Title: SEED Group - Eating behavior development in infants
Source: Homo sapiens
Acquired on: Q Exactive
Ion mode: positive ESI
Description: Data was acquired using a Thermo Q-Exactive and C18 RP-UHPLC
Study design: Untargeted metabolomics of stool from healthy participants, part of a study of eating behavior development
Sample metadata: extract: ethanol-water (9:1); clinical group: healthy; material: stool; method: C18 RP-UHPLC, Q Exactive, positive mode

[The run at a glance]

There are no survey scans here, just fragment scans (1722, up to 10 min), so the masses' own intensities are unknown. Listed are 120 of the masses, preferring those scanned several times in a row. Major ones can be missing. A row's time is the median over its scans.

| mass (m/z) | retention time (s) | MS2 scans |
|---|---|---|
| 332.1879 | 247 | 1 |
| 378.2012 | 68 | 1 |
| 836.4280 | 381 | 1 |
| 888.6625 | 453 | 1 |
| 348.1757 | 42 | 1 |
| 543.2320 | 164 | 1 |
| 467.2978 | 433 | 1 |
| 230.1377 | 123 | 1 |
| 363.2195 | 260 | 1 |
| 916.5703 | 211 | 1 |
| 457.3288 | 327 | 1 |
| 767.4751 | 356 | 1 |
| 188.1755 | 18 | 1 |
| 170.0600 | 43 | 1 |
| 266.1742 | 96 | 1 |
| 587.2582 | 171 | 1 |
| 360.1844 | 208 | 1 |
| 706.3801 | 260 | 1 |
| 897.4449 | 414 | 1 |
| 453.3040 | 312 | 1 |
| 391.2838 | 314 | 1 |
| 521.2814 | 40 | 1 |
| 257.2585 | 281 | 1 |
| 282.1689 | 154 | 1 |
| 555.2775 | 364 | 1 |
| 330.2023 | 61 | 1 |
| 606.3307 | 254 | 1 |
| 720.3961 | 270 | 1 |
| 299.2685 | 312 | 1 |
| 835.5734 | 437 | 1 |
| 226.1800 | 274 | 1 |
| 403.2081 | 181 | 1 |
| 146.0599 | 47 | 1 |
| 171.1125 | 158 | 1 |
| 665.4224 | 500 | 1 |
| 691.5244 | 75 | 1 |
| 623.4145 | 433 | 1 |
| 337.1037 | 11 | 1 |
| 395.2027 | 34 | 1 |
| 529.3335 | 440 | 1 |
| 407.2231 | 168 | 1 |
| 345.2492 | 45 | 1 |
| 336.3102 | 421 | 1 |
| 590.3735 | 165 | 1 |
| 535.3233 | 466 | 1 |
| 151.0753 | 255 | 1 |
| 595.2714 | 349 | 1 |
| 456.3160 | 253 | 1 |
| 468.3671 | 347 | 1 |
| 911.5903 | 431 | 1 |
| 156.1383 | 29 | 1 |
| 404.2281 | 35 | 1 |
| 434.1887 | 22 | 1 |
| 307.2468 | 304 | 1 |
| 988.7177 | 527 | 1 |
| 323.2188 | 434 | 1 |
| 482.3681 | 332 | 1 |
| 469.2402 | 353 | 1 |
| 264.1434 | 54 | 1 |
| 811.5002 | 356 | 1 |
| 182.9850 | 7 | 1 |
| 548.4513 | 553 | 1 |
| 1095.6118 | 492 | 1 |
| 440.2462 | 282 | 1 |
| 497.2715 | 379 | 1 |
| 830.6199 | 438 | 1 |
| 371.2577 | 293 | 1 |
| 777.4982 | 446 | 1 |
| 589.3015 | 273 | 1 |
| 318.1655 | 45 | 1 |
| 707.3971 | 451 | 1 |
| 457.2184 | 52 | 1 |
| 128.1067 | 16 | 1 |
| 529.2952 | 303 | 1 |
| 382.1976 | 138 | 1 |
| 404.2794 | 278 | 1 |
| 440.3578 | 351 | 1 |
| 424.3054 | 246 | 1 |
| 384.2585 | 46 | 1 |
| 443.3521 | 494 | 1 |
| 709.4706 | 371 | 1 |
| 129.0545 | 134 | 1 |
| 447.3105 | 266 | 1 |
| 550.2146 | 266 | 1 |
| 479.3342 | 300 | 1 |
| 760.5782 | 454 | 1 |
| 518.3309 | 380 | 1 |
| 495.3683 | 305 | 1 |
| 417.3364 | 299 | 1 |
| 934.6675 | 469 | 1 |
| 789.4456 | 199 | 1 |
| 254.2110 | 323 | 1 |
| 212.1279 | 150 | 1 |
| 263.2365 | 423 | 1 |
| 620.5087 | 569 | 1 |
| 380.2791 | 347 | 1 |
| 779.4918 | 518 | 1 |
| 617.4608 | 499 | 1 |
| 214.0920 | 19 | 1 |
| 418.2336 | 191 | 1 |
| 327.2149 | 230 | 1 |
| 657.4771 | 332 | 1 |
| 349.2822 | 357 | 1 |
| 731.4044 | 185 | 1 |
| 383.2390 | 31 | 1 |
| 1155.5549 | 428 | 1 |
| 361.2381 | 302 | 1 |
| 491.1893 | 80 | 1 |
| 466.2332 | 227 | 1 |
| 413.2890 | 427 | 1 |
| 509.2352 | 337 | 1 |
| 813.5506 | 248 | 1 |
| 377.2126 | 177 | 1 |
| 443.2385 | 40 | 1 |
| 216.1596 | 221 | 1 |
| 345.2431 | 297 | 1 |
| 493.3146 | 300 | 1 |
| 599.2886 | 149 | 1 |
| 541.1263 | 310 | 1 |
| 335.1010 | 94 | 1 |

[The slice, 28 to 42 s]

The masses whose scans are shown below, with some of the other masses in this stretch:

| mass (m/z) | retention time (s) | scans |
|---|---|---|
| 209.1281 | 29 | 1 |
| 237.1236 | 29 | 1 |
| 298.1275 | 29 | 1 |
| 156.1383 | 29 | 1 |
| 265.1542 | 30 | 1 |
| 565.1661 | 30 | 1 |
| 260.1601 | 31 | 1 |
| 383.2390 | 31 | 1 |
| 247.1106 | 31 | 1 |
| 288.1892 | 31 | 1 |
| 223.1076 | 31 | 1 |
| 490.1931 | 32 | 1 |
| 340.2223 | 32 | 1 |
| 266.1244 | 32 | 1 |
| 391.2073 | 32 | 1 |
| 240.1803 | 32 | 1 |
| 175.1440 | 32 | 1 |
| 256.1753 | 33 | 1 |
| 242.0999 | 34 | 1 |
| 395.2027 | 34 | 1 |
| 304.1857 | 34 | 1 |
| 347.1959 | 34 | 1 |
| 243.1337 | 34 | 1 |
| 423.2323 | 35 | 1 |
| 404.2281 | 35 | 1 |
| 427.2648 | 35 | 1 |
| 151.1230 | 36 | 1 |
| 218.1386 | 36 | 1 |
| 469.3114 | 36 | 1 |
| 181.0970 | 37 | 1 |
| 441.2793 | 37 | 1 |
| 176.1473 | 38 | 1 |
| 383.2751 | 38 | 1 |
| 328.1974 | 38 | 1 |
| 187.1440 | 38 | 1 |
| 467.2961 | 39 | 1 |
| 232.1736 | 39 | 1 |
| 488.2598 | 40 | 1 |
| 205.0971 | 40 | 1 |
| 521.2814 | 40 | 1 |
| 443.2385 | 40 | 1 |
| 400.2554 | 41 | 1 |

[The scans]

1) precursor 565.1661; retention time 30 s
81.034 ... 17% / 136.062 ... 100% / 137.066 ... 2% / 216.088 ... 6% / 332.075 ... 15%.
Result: Ion C20H26N10O8P+, likely [M+H]+ of C20H25N10O8P; structure open. Likely class: Purine nucleotides.
Possible structures for C20H25N10O8P [M+H]+ (probability): 26% dApdA, Nc1ncnc2c1ncn2C1CC(O)C(COP(=O)(O)OC2CC(n3cnc4c(N)ncnc43)OC2CO)O1 | 19% Nc1ncnc2c1ncn2C1CC(O)C(COP(=O)(O)OCC2OC(n3cnc4c(N)ncnc43)CC2O)O1 | 55% something else
Assigned peaks: 81.034 C5H5O+ | 136.062 C5H6N5+ | 216.088 C10H10N5O+

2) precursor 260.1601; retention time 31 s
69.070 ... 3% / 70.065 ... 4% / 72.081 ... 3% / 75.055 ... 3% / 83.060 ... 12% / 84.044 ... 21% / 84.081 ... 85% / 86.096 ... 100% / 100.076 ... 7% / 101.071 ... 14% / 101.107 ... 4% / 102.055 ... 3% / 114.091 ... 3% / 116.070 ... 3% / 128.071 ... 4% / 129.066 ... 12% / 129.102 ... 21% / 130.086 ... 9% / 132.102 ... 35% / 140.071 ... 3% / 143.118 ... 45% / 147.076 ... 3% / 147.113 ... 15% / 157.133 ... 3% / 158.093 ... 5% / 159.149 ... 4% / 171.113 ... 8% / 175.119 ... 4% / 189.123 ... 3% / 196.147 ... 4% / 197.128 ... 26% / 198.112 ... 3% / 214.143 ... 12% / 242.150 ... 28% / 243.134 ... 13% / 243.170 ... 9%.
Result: Ion C11H22N3O4+, likely [M+H]+ of C11H21N3O4; structure open. Likely class: Carboxylic acids and derivatives.
Possible structures for C11H21N3O4 [M+H]+ (probability): 9% Gly-Ile-Ala, CCC(C)C(NC(=O)CN)C(=O)NC(C)C(=O)O | 6% Gly-Ala-Ile, CCC(C)C(NC(=O)C(C)NC(=O)CN)C(=O)O | 4% Ala-Gly-Ile, CCC(C)C(NC(=O)CNC(=O)C(C)N)C(=O)O | 3% Gly-Leu-Ala, CC(C)CC(NC(=O)CN)C(=O)NC(C)C(=O)O | 78% something else
Assigned peaks: 83.060 C4H7N2+ | 84.044 C4H6NO+ | 84.081 C5H10N+ | 86.096 C5H12N+ | 100.076 C5H10NO+ | 101.071 C4H9N2O+ | 101.107 C5H13N2+ | 128.071 C6H10NO2+ | 129.066 C5H9N2O2+ | 129.102 C6H13N2O+ | 130.086 C6H12NO2+ | 132.102 C6H14NO2+ | 143.118 C7H15N2O+ | 147.113 C6H15N2O2+ | 158.093 C6H12N3O2+ | 171.113 C8H15N2O2+ (loss of C3H7NO2) | 197.128 C10H17N2O2+ (loss of CH5NO2) | 242.150 C11H20N3O3+ (loss of H2O) | 243.134 C11H19N2O4+ (loss of NH3)

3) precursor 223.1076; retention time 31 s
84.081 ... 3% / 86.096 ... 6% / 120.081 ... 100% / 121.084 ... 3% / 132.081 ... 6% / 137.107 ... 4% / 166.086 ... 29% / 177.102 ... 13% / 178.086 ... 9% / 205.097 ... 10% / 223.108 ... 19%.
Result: Formula C11H14N2O3, ion [M+H]+. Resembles Glycyl-L-phenylalanine (NCC(=O)NC(Cc1ccccc1)C(=O)O) but not peak for peak; possibly an isomer.
Assigned peaks: 120.081 C8H10N+ | 166.086 C9H12NO2+ (loss of C2H3NO) | 177.102 C10H13N2O+ (loss of CH2O2) | 205.097 C11H13N2O2+ (loss of H2O) | 223.108 C11H15N2O3+ precursor

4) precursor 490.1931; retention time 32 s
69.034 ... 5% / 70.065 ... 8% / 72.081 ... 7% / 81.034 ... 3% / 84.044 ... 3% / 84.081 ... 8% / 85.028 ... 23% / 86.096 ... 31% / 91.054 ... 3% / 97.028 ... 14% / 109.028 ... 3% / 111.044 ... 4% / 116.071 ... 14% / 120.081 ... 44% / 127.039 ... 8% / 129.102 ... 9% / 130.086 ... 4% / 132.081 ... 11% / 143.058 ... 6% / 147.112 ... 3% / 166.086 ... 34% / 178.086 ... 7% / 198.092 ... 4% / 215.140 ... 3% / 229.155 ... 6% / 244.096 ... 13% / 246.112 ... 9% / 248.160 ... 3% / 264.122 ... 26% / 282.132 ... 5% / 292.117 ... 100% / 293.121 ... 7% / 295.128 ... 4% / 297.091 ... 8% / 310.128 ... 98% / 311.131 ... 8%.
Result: Ion C21H32NO12+, likely [M+H]+ of C21H31NO12; structure open.
Possible structures for C21H31NO12 [M+H]+ (probability): 19% O=C(O)C(Cc1ccccc1)NCC1(O)OCC(O)C(OC2OC(CO)C(O)C(O)C2O)C1O | 5% O=C(O)C(Cc1ccccc1)NCC1(O)OC(CO)C(OC2OC(CO)C(O)C(O)C2O)C1O (in silico) | 76% something else
Assigned peaks: 69.034 C4H5O+ | 70.065 C4H8N+ | 72.081 C4H10N+ | 84.081 C5H10N+ | 85.028 C4H5O2+ | 86.096 C5H12N+ | 97.028 C5H5O2+ | 116.071 C5H10NO2+ | 120.081 C8H10N+ | 127.039 C6H7O3+ | 132.081 C9H10N+ | 166.086 C9H12NO2+ | 178.086 C10H12NO2+ | 198.092 C13H12NO+ | 244.096 C14H14NO3+ | 246.112 C14H16NO3+ | 264.122 C14H18NO4+ | 282.132 C14H20NO5+ | 292.117 C15H18NO5+ | 310.128 C15H20NO6+

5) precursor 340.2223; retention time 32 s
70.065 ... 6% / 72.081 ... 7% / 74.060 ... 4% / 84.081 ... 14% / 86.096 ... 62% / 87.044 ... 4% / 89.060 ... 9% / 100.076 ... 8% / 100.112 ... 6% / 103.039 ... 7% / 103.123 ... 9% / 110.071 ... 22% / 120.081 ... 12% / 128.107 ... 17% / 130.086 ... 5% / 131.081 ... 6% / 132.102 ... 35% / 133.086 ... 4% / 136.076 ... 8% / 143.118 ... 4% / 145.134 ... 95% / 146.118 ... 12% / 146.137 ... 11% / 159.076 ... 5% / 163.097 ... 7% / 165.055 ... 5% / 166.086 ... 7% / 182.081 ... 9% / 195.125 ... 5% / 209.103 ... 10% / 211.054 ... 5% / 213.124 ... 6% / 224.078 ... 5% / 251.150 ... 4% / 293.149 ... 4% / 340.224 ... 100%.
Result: Tentative composition C17H30N3O4+.
Assigned peaks: 70.065 C4H8N+ | 72.081 C4H10N+ | 74.060 C3H8NO+ | 84.081 C5H10N+ | 86.096 C5H12N+ | 87.044 C4H7O2+ | 100.076 C5H10NO+ | 100.112 C6H14N+ | 103.039 C4H7O3+ | 103.123 C5H15N2+ | 110.071 C5H8N3+ | 120.081 C8H10N+ | 128.107 C7H14NO+ | 130.086 C6H12NO2+ | 131.081 C5H11N2O2+ | 132.102 C6H14NO2+ | 136.076 C8H10NO+ | 143.118 C7H15N2O+ | 145.134 C7H17N2O+ | 146.118 C7H16NO2+ | 159.076 C6H11N2O3+ | 163.097 C7H15O4+ | 165.055 C9H9O3+ | 166.086 C9H12NO2+ | 182.081 C9H12NO3+ | 213.124 C10H17N2O3+ | 340.224 C17H30N3O4+ precursor

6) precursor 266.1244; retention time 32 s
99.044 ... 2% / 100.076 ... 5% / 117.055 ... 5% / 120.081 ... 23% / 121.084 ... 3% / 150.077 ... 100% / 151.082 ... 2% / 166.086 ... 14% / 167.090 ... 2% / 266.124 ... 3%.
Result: Ion C11H16N5O3+, likely [M+H]+ of C11H15N5O3; structure open.
Possible structures for C11H15N5O3 [M+H]+ (probability): 14% N6-Methyl-deoxyadenosine, CNc1ncnc2c1ncn2C1CC(O)C(CO)O1 | 86% something else
Assigned peaks: 100.076 C5H10NO+ | 117.055 C5H9O3+ | 120.081 C8H10N+ | 150.077 C6H8N5+ | 166.086 C9H12NO2+ | 266.124 C11H16N5O3+ precursor

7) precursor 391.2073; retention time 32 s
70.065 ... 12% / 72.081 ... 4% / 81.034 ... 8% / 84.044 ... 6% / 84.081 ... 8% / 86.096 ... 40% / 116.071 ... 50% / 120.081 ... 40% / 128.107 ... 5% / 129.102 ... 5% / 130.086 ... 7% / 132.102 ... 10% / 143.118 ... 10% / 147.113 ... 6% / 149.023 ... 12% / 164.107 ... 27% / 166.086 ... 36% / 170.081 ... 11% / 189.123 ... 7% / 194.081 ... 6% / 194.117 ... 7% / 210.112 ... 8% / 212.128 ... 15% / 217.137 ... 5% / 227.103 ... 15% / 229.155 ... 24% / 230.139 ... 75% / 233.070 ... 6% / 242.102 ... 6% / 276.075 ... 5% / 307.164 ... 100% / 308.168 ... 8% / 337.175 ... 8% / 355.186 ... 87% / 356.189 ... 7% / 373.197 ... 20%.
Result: Ion C17H31N2O8+, likely [M+H]+ of C17H30N2O8; structure open. Likely class: Carboxylic acids and derivatives.
Possible structures for C17H30N2O8 [M+H]+ (probability): 15% CC(C)CC(NCC(=O)C(O)C(O)C(O)CO)C(=O)N1CCCC1C(=O)O (in silico) | 85% something else
Assigned peaks: 70.065 C4H8N+ | 72.081 C4H10N+ | 81.034 C5H5O+ | 84.044 C4H6NO+ | 84.081 C5H10N+ | 86.096 C5H12N+ | 116.071 C5H10NO2+ | 120.081 C8H10N+ | 128.107 C7H14NO+ | 129.102 C6H13N2O+ | 130.086 C6H12NO2+ | 132.102 C6H14NO2+ | 143.118 C7H15N2O+ | 147.113 C6H15N2O2+ | 149.023 C8H5O3+ | 164.107 C10H14NO+ | 166.086 C9H12NO2+ | 170.081 C8H12NO3+ | 189.123 C8H17N2O3+ | 194.081 C10H12NO3+ | 194.117 C11H16NO2+ | 210.112 C11H16NO3+ | 212.128 C11H18NO3+ | 227.103 C10H15N2O4+ | 229.155 C11H21N2O3+ | 230.139 C11H20NO4+ | 242.102 C11H16NO5+ | 307.164 C16H23N2O4+ | 337.175 C17H25N2O5+ (loss of 3 H2O) | 355.186 C17H27N2O6+ (loss of 2 H2O) | 373.197 C17H29N2O7+ (loss of H2O)

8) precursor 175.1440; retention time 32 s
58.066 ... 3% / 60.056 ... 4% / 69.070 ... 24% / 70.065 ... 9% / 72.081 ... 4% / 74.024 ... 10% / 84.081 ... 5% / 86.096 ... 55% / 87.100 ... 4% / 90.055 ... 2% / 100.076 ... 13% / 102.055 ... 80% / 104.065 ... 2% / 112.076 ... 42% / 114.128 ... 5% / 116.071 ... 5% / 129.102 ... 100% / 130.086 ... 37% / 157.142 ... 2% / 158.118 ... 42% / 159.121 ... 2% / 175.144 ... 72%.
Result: Ion formula C8H19N2O2+; adduct and structure open.
Assigned peaks: 69.070 C5H9+ | 70.065 C4H8N+ | 74.024 C2H4NO2+ | 84.081 C5H10N+ (loss of C3H9NO2) | 86.096 C5H12N+ (loss of C3H7NO2) | 100.076 C5H10NO+ (loss of C3H9NO) | 102.055 C4H8NO2+ (loss of C4H11N) | 112.076 C6H10NO+ | 114.128 C7H16N+ (loss of CH3NO2) | 116.071 C5H10NO2+ (loss of C3H9N) | 129.102 C6H13N2O+ (loss of C2H6O) | 130.086 C6H12NO2+ (loss of C2H7N) | 158.118 C8H16NO2+ (loss of NH3) | 175.144 C8H19N2O2+ precursor

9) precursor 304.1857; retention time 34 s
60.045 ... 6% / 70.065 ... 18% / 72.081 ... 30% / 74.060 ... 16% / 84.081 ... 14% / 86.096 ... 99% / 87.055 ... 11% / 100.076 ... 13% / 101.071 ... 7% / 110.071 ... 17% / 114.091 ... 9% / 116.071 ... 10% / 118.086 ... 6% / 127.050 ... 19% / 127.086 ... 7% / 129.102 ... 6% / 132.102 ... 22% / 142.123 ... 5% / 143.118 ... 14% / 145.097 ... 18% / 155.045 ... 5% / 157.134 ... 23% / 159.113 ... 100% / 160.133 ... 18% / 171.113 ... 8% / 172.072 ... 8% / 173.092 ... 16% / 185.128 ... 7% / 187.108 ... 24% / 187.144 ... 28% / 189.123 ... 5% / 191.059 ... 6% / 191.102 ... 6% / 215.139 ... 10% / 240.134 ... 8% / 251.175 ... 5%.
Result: Ion C13H26N3O5+, likely [M+H]+ of C13H25N3O5; structure open.
Assigned peaks: 60.045 C2H6NO+ | 70.065 C4H8N+ | 72.081 C4H10N+ | 74.060 C3H8NO+ | 84.081 C5H10N+ | 86.096 C5H12N+ | 87.055 C3H7N2O+ | 100.076 C5H10NO+ | 101.071 C4H9N2O+ | 110.071 C5H8N3+ | 114.091 C6H12NO+ | 116.071 C5H10NO2+ | 118.086 C5H12NO2+ | 127.050 C5H7N2O2+ | 127.086 C6H11N2O+ | 129.102 C6H13N2O+ | 132.102 C6H14NO2+ | 142.123 C8H16NO+ | 143.118 C7H15N2O+ | 145.097 C6H13N2O2+ | 155.045 C6H7N2O3+ | 157.134 C8H17N2O+ | 159.113 C7H15N2O2+ | 160.133 C8H18NO2+ | 171.113 C8H15N2O2+ | 172.072 C6H10N3O3+ | 173.092 C7H13N2O3+ | 185.128 C9H17N2O2+ | 187.108 C8H15N2O3+ | 187.144 C9H19N2O2+ | 189.123 C8H17N2O3+ | 191.102 C7H15N2O4+ | 215.139 C10H19N2O3+ (loss of C3H7NO2) | 240.134 C11H18N3O3+

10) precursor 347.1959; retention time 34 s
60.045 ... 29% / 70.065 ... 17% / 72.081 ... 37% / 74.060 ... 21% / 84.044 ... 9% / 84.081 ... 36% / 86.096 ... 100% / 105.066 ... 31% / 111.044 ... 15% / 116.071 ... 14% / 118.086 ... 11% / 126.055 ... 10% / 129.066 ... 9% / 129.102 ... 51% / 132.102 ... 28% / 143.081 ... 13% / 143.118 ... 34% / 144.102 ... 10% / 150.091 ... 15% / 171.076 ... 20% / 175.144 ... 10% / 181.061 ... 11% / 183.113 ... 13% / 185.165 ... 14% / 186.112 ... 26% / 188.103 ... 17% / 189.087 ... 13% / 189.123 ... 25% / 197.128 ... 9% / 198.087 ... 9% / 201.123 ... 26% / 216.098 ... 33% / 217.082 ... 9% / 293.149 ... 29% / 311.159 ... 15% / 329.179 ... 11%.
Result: Ranked ion formulas (unconfirmed): C19H27N2O4+, score 0.63. If right, neutral C19H26N2O4, [M+H]+. Under C19H27N2O4+: fragments: 293.149 C15H21N2O4+, 201.123 C9H17N2O3+, 197.128 C10H17N2O2+, 189.123 C8H17N2O3+, 189.087 C7H13N2O4+, 186.112 C9H16NO3+, 185.165 C10H21N2O+, 183.113 C9H15N2O2+, 181.061 C8H9N2O3+, 175.144 C8H19N2O2+, 171.076 C7H11N2O3+, 150.091 C9H12NO+, 144.102 C7H14NO2+, 143.118 C7H15N2O+, 143.081 C6H11N2O2+, 132.102 C6H14NO2+, 129.102 C6H13N2O+, 129.066 C5H9N2O2+, 126.055 C6H8NO2+, 118.086 C5H12NO2+, 116.071 C5H10NO2+, 111.044 C6H7O2+, 105.066 C3H9N2O2+, 86.096 C5H12N+, 84.081 C5H10N+, 84.044 C4H6NO+, 74.060 C3H8NO+, 72.081 C4H10N+, 70.065 C4H8N+, 60.045 C2H6NO+. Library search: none.

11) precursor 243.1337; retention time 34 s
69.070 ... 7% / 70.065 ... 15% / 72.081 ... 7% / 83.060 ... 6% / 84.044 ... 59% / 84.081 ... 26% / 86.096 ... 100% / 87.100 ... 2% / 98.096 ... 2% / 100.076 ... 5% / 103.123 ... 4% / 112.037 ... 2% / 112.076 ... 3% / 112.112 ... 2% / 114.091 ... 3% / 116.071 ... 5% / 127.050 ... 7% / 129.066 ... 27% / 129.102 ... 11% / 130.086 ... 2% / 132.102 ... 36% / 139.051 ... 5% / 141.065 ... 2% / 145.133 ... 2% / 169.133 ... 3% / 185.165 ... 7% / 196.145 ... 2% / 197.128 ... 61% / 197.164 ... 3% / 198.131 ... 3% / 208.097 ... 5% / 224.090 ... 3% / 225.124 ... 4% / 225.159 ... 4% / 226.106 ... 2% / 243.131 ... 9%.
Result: Comes out with scan 2, and the two masses fit one molecule, C11H21N3O4, as [M+H]+ there and [M+H-NH3]+ here. The ion is then C11H19N2O4+.
Assigned peaks: 69.070 C5H9+ | 70.065 C4H8N+ | 72.081 C4H10N+ | 84.044 C4H6NO+ | 84.081 C5H10N+ | 86.096 C5H12N+ | 100.076 C5H10NO+ | 114.091 C6H12NO+ | 116.071 C5H10NO2+ | 129.066 C5H9N2O2+ | 130.086 C6H12NO2+ | 132.102 C6H14NO2+ | 169.133 C9H17N2O+ (loss of C2H2O3) | 197.128 C10H17N2O2+ (loss of CH2O2) | 225.124 C11H17N2O3+ (loss of H2O) | 243.131 C11H19N2O4+ precursor

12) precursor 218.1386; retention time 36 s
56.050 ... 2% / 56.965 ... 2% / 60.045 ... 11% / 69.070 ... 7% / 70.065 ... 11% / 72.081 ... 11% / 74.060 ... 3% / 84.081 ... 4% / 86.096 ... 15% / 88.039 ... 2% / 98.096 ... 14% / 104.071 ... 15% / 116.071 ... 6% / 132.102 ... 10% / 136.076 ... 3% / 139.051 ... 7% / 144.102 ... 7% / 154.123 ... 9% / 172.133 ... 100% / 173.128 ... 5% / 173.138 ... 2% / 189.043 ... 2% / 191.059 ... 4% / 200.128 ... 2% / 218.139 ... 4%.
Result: Ion formula C10H20NO4+; adduct and structure open. Likely class: Carboxylic acids and derivatives.
Assigned peaks: 60.045 C2H6NO+ | 69.070 C5H9+ | 70.065 C4H8N+ | 72.081 C4H10N+ | 84.081 C5H10N+ | 86.096 C5H12N+ | 98.096 C6H12N+ | 104.071 C4H10NO2+ | 116.071 C5H10NO2+ | 132.102 C6H14NO2+ (loss of C4H6O2) | 144.102 C7H14NO2+ (loss of C3H6O2) | 154.123 C9H16NO+ (loss of CH2O2 + H2O) | 172.133 C9H18NO2+ (loss of CH2O2) | 218.139 C10H20NO4+ precursor

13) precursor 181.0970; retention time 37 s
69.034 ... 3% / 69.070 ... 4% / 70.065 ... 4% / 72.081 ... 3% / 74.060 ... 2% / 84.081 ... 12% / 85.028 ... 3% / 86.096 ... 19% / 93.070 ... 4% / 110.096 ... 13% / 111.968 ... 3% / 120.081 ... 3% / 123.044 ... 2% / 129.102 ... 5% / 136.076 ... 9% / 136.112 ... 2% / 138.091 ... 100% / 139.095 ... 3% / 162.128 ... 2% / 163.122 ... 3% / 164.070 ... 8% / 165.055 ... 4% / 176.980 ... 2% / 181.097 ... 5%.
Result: Ion formula C9H13N2O2+; adduct and structure open.
Assigned peaks: 70.065 C4H8N+ | 84.081 C5H10N+ (loss of C4H3NO2) | 93.070 C7H9+ (loss of C2H4N2O2) | 110.096 C7H12N+ (loss of C2HNO2) | 136.076 C8H10NO+ (loss of CH3NO) | 138.091 C8H12NO+ (loss of HNCO) | 164.070 C9H10NO2+ (loss of NH3) | 181.097 C9H13N2O2+ precursor

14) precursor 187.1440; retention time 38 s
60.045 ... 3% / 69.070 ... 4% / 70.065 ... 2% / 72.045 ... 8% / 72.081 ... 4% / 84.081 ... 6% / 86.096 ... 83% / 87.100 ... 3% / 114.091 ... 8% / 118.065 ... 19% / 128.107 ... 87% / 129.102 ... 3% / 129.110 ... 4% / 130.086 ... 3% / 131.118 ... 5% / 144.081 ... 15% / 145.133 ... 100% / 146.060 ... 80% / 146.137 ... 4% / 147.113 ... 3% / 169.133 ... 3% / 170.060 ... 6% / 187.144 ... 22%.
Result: Ion formula C9H19N2O2+; adduct and structure open.
Assigned peaks: 69.070 C5H9+ | 72.045 C3H6NO+ | 84.081 C5H10N+ | 86.096 C5H12N+ | 114.091 C6H12NO+ (loss of C3H7NO) | 128.107 C7H14NO+ (loss of C2H5NO) | 131.118 C6H15N2O+ (loss of C3H4O) | 145.133 C7H17N2O+ (loss of C2H2O) | 187.144 C9H19N2O2+ precursor

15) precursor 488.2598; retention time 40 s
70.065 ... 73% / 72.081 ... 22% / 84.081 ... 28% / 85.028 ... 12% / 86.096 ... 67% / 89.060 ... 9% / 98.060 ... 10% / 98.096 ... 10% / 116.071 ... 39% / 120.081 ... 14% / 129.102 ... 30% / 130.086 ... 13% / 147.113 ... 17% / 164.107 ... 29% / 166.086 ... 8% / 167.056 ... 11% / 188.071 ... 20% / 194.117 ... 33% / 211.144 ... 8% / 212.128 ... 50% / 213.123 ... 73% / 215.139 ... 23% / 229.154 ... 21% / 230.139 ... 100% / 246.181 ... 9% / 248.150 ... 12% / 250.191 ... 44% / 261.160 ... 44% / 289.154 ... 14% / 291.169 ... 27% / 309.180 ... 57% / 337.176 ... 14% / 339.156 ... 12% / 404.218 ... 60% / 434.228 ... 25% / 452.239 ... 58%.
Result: Ion C22H38N3O9+, likely [M+H]+ of C22H37N3O9; structure open.
Possible structures for C22H37N3O9 [M+H]+ (probability): 12% CC(C)CC(NCC(=O)C(O)C(O)C(O)CO)C(=O)N1CCCC1C(=O)N1CCCC1C(=O)O (in silico) | 4% CCC(C)C(NCC(=O)C(O)C(O)C(O)CO)C(=O)N1CCCC1C(=O)N1CCCC1C(=O)O (in silico) | 84% something else
Assigned peaks: 70.065 C4H8N+ | 72.081 C4H10N+ | 84.081 C5H10N+ | 85.028 C4H5O2+ | 86.096 C5H12N+ | 89.060 C4H9O2+ | 98.060 C5H8NO+ | 98.096 C6H12N+ | 116.071 C5H10NO2+ | 120.081 C8H10N+ | 129.102 C6H13N2O+ | 130.086 C6H12NO2+ | 147.113 C6H15N2O2+ | 164.107 C10H14NO+ | 166.086 C9H12NO2+ | 188.071 C11H10NO2+ | 194.117 C11H16NO2+ | 211.144 C11H19N2O2+ | 212.128 C11H18NO3+ | 213.123 C10H17N2O3+ | 215.139 C10H19N2O3+ | 229.154 C11H21N2O3+ | 230.139 C11H20NO4+ | 246.181 C11H24N3O3+ | 248.150 C11H22NO5+ | 250.191 C14H24N3O+ | 261.160 C15H21N2O2+ | 291.169 C16H23N2O3+ | 309.180 C16H25N2O4+ | 337.176 C17H25N2O5+ | 339.156 C16H23N2O6+ | 404.218 C21H30N3O5+ | 434.228 C22H32N3O6+ (loss of 3 H2O) | 452.239 C22H34N3O7+ (loss of 2 H2O)

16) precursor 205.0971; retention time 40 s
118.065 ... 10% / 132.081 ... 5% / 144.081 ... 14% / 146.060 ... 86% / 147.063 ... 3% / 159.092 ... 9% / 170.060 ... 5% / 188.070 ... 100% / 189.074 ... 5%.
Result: Neutral formula C11H12N2O2 ([M+H]+); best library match Tryptophan, SMILES c12ccccc1[nH]cc2CC(N)C(=O)O. The isomer O=C(O)CNCc1c[nH]c2ccccc12 fits about as well.
Assigned peaks: 118.065 C8H8N+ (loss of C3H5NO2) | 132.081 C9H10N+ (loss of C2H3NO2) | 144.081 C10H10N+ (loss of CH3NO2) | 146.060 C9H8NO+ (loss of C2H5NO) | 159.092 C10H11N2+ (loss of CH2O2) | 170.060 C11H8NO+ (loss of H2O + NH3) | 188.070 C11H10NO2+ (loss of NH3)

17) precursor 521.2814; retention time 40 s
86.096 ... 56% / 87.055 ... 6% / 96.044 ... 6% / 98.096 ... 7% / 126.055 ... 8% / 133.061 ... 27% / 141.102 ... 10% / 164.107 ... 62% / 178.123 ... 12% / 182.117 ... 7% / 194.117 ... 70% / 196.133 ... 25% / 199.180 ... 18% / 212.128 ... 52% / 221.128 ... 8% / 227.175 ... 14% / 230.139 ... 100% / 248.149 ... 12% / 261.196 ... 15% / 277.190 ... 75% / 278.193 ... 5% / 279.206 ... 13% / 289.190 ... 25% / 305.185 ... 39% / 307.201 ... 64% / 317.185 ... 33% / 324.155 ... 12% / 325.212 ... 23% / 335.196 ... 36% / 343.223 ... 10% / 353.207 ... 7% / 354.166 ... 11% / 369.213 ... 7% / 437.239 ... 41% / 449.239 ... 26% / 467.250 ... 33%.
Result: Ion C22H41N4O10+, likely [M+H]+ of C22H40N4O10; structure open. Likely class: Carboxylic acids and derivatives.
Assigned peaks: 86.096 C5H12N+ | 87.055 C3H7N2O+ | 96.044 C5H6NO+ | 98.096 C6H12N+ | 126.055 C6H8NO2+ | 133.061 C4H9N2O3+ | 141.102 C7H13N2O+ | 164.107 C10H14NO+ | 178.123 C11H16NO+ | 182.117 C10H16NO2+ | 194.117 C11H16NO2+ | 196.133 C11H18NO2+ | 199.180 C11H23N2O+ | 212.128 C11H18NO3+ | 221.128 C12H17N2O2+ | 227.175 C12H23N2O2+ | 230.139 C11H20NO4+ | 248.149 C11H22NO5+ | 261.196 C16H25N2O+ | 277.190 C16H25N2O2+ | 279.206 C16H27N2O2+ | 307.201 C17H27N2O3+ | 325.212 C17H29N2O4+ | 343.223 C17H31N2O5+ | 353.207 C18H29N2O5+ | 354.166 C18H26O7+• | 467.250 C22H35N4O7+ (loss of 3 H2O)

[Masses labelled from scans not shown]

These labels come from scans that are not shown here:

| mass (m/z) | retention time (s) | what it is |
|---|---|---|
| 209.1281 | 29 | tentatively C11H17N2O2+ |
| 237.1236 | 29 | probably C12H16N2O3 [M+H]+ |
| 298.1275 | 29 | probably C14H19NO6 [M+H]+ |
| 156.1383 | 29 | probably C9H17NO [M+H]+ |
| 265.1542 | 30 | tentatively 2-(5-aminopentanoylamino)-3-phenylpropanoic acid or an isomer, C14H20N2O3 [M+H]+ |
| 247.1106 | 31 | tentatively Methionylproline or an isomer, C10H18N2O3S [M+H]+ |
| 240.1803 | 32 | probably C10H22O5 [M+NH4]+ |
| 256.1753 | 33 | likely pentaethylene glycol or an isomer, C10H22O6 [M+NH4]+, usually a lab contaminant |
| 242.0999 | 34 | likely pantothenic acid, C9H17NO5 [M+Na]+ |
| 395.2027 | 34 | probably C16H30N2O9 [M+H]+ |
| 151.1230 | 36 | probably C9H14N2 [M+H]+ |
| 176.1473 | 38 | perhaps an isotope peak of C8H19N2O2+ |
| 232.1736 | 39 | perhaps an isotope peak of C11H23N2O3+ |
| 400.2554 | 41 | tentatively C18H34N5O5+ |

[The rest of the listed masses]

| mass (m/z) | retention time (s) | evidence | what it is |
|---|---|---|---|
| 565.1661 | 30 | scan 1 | probably C20H25N10O8P [M+H]+ |
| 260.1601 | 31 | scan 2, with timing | probably [M+NH4]+ of the molecule that gives 243.1337 (C11H18N2O4) |
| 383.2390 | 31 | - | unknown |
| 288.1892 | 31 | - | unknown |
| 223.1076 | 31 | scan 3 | tentatively Glycyl-L-phenylalanine or an isomer, C11H14N2O3 [M+H]+ |
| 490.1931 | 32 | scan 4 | probably C21H31NO12 [M+H]+ |
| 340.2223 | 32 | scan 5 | tentatively C17H30N3O4+ |
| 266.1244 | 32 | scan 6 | probably C11H15N5O3 [M+H]+ |
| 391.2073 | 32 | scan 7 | probably C17H30N2O8 [M+H]+ |
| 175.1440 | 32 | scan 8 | C8H19N2O2+ |
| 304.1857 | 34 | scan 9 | probably C13H25N3O5 [M+H]+ |
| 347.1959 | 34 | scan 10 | unknown |
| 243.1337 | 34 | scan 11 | probably C11H18N2O4 [M+H]+ |
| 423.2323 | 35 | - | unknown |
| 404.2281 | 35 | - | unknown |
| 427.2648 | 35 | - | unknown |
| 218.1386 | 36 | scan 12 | C10H20NO4+ |
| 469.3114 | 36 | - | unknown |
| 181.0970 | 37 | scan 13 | C9H13N2O2+ |
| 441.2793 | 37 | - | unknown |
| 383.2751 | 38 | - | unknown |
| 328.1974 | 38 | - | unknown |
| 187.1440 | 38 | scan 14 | C9H19N2O2+ |
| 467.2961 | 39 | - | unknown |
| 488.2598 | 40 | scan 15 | probably C22H37N3O9 [M+H]+ |
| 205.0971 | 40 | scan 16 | putatively Tryptophan or an isomer, C11H12N2O2 [M+H]+ |
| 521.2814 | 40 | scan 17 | probably C22H40N4O10 [M+H]+ |
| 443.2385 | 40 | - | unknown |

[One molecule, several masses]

- At 34 s, 2 masses probably come from one molecule, C11H18N2O4: 243.1337 [M+H]+ and 260.1601 [M+NH4]+.